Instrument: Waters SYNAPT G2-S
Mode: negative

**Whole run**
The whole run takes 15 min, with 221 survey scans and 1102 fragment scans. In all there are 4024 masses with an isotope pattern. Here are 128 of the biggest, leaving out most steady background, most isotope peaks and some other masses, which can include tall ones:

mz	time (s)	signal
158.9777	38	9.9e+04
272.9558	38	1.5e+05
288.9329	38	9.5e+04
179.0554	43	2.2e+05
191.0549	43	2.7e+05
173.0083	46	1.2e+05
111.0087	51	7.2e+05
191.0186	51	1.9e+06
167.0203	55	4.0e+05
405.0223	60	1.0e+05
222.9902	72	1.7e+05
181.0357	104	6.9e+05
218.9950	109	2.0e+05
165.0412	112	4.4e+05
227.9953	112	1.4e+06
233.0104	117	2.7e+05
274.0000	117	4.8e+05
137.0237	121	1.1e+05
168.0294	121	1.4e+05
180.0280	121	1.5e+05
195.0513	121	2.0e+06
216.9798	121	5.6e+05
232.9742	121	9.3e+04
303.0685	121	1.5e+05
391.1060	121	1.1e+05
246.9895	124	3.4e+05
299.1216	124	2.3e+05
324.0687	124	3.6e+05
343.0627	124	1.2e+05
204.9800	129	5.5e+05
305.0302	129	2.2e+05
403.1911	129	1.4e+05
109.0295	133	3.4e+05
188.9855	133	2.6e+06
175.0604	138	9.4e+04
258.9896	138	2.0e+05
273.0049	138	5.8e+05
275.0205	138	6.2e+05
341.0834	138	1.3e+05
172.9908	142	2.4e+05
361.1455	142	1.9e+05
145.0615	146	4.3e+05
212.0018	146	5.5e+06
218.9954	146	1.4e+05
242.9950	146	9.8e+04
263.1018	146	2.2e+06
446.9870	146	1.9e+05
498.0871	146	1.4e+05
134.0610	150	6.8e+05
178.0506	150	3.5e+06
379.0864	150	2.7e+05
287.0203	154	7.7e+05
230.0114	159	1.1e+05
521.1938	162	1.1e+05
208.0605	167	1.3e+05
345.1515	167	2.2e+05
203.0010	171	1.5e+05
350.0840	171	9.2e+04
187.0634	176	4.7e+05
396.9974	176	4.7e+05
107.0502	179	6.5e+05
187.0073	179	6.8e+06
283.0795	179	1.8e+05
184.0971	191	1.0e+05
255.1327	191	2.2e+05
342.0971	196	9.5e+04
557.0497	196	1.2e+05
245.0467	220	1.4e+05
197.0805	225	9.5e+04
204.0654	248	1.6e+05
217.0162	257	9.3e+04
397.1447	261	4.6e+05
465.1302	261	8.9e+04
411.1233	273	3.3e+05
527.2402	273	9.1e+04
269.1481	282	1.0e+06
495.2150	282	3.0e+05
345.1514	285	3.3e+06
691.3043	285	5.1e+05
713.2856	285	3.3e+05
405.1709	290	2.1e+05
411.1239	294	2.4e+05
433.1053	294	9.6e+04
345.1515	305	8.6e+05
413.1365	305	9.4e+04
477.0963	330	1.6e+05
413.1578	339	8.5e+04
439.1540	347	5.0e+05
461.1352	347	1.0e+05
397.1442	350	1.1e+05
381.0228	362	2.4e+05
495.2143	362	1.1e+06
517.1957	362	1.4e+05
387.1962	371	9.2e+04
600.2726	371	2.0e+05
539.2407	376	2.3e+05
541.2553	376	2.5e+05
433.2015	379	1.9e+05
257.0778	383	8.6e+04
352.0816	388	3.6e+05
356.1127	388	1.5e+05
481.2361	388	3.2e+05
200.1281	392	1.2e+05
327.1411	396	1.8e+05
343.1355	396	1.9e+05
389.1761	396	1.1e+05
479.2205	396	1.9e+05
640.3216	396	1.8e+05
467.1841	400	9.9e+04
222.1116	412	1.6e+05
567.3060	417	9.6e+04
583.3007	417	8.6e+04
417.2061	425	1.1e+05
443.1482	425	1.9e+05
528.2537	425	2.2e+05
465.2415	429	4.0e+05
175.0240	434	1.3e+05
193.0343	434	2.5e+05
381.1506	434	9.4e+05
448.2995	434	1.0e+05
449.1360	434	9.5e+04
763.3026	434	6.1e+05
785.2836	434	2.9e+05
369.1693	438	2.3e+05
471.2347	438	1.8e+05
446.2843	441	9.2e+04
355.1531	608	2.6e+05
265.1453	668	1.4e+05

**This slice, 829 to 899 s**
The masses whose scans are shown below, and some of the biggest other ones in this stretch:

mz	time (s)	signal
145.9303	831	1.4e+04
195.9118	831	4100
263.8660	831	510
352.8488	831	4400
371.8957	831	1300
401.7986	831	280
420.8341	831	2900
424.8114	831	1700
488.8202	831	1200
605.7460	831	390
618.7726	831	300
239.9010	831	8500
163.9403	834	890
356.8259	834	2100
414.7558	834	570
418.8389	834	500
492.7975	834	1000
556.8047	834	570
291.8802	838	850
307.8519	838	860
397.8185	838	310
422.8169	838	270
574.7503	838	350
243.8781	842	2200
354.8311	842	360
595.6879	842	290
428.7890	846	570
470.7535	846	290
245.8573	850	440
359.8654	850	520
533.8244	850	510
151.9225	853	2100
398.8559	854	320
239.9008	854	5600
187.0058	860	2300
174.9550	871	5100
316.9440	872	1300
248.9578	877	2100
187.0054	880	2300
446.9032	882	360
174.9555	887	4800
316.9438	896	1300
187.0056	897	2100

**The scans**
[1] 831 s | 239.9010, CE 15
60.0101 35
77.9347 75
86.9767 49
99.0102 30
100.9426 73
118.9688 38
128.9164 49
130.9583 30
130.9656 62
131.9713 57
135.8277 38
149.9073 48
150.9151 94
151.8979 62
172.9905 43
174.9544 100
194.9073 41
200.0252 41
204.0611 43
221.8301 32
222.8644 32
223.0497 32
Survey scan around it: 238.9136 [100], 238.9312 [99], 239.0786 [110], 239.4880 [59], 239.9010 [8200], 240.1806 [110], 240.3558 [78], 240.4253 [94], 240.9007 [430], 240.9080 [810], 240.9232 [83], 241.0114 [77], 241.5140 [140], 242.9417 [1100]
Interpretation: Reads as inorganic or metal-containing ion. This scan alone may not settle the call.

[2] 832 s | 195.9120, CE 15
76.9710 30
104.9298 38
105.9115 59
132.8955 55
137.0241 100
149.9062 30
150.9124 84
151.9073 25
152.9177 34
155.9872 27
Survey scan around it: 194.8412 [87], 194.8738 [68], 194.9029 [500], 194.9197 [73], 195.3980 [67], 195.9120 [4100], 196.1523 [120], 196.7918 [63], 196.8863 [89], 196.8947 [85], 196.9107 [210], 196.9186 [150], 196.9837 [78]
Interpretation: Ion formula C5HCl3NO-; adduct and structure open. This scan alone may not settle the call. Much of the strong signal is not assigned to this ion.

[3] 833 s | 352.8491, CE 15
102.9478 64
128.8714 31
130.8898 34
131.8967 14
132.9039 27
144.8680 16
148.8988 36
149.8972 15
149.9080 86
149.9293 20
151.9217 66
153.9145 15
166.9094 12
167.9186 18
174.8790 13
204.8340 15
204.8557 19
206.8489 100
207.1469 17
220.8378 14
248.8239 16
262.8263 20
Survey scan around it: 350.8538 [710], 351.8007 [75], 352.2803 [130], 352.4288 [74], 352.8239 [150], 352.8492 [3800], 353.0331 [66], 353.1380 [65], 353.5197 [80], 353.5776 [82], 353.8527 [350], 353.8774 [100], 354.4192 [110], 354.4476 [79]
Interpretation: Reads as inorganic or metal-containing ion. This scan alone may not settle the call.

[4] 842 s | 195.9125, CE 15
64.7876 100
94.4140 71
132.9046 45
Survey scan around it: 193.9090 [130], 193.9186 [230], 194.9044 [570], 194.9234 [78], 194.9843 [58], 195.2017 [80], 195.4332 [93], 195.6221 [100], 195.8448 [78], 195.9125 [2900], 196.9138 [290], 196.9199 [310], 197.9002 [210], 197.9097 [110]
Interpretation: Reads as inorganic or metal-containing ion. This scan alone may not settle the call.

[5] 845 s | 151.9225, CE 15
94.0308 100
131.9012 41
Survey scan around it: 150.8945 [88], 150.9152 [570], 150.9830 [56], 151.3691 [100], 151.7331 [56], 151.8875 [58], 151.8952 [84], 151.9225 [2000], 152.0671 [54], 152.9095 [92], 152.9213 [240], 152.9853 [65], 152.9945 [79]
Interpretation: Reads as inorganic or metal-containing ion. This scan alone may not settle the call.

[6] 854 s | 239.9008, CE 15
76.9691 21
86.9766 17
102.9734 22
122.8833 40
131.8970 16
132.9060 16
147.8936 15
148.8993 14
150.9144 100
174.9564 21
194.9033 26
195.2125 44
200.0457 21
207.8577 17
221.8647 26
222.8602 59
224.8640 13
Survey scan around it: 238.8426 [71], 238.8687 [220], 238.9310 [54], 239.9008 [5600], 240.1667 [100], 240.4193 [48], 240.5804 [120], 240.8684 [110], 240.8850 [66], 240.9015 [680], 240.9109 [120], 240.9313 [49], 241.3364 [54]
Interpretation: Reads as inorganic or metal-containing ion. This scan alone may not settle the call.

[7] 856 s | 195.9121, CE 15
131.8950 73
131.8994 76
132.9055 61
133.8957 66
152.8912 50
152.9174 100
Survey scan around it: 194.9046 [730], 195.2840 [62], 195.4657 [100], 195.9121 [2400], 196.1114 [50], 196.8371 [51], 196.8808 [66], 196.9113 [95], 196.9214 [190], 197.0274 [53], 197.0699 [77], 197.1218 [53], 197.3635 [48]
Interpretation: Ion formula probably C5HCl3NO-. This scan alone may not settle the call. Much of the strong signal is not assigned to this ion.

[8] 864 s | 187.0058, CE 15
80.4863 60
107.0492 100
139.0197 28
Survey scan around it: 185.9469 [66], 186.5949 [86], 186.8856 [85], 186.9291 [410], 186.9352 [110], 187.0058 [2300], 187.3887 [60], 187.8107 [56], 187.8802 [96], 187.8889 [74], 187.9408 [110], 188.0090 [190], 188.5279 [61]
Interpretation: Likely formula C7H8O4S ([M-H]-, ion C7H7O4S-). This scan alone may not settle the call.
Assigned peaks: 107.0492 C7H7O- loss of SO3
Chance of each structure for C7H8O4S [M-H]-: 0.38 p-Cresol sulfate, Cc1ccc(OS(=O)(=O)O)cc1 | 0.05 o-cresol sulfate, Cc1ccccc1OS(=O)(=O)O | 0.57 not listed

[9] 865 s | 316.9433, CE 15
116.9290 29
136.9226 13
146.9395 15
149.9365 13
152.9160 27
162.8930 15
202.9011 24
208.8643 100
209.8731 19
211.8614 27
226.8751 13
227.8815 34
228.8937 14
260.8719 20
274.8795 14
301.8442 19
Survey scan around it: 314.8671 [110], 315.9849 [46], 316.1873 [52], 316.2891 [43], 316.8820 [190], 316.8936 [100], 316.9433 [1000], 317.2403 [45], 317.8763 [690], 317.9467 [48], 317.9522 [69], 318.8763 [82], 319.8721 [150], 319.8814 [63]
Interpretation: Reads as inorganic or metal-containing ion. This scan alone may not settle the call.

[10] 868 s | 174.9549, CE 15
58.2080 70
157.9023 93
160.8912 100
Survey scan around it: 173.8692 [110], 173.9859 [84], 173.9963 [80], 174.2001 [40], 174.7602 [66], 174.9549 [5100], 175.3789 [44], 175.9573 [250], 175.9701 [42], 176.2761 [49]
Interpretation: Reads as inorganic or metal-containing ion. This scan alone may not settle the call.

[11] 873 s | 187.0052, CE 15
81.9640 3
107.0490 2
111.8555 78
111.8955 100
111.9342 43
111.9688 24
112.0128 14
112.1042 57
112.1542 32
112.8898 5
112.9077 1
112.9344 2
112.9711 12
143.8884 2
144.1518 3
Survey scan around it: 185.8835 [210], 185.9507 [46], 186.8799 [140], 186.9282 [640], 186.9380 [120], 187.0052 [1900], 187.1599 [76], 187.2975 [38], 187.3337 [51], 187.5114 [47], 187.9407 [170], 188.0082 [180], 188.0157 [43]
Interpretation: Ion formula C7H7O4S-; adduct and structure open. This scan alone may not settle the call. Much of the strong signal is not assigned to this ion.

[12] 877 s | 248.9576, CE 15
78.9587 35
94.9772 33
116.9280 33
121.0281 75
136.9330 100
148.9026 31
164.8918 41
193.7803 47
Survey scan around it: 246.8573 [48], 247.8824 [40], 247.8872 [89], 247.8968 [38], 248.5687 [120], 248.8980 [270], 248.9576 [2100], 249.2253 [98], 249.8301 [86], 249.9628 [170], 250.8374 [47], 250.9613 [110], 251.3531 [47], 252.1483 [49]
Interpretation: Reads as inorganic or metal-containing ion. This scan alone may not settle the call.

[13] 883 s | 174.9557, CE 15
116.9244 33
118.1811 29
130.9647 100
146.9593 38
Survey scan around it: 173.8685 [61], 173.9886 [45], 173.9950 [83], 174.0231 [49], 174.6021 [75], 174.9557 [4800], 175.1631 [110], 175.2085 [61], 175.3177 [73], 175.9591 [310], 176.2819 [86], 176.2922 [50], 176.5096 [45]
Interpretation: Reads as inorganic or metal-containing ion. This scan alone may not settle the call.

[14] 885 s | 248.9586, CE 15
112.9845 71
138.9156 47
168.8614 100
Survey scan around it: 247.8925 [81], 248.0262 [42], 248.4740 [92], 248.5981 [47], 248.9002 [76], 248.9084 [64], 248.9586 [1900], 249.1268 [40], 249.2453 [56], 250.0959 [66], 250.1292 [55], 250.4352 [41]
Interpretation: Reads as inorganic or metal-containing ion. This scan alone may not settle the call.

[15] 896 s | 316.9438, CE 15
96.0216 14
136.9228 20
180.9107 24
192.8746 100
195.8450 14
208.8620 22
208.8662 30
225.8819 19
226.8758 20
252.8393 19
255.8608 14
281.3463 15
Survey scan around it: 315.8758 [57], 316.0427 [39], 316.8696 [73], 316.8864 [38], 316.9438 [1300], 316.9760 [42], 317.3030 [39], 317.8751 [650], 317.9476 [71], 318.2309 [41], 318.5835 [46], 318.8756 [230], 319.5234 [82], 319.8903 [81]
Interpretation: Reads as inorganic or metal-containing ion. This scan alone may not settle the call.

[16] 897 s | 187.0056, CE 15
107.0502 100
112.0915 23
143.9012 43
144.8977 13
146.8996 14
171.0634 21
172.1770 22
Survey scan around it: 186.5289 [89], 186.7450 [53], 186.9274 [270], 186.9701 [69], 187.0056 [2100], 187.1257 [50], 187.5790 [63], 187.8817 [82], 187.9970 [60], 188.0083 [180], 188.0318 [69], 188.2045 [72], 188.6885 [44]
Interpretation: Ion formula probably C7H7O4S-. This scan alone may not settle the call. Much of the strong signal is not assigned to this ion.

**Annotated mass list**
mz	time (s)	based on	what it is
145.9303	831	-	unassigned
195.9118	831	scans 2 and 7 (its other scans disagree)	probably C5HCl3NO- (the spectrum may be mixed)
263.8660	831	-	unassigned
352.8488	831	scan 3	probably an inorganic or metal-containing ion
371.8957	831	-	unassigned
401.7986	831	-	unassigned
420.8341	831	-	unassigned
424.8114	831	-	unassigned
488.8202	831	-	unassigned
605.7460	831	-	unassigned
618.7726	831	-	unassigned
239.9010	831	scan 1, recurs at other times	probably an inorganic or metal-containing ion (perhaps background, or a peak's tail)
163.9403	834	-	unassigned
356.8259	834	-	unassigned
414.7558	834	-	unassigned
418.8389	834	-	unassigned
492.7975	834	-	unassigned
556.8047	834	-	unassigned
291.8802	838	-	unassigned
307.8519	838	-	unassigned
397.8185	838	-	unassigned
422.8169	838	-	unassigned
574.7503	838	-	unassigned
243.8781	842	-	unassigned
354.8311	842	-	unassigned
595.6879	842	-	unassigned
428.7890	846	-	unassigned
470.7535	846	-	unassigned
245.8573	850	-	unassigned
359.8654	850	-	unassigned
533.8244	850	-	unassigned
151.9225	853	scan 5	probably an inorganic or metal-containing ion
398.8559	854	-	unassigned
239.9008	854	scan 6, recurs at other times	probably an inorganic or metal-containing ion (perhaps background, or a peak's tail)
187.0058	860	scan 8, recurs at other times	probably C7H8O4S [M-H]- (perhaps background, or a peak's tail)
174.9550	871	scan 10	probably an inorganic or metal-containing ion
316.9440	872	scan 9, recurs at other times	probably an inorganic or metal-containing ion (perhaps background, or a peak's tail)
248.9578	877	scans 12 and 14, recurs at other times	probably an inorganic or metal-containing ion (perhaps background, or a peak's tail)
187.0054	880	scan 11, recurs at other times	probably C7H7O4S- (the spectrum may be mixed) (perhaps background, or a peak's tail)
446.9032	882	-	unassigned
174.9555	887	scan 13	probably an inorganic or metal-containing ion
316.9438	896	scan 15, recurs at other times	probably an inorganic or metal-containing ion (perhaps background, or a peak's tail)
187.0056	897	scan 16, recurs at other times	tentatively C7H7O4S- (the spectrum may be mixed) (perhaps background, or a peak's tail)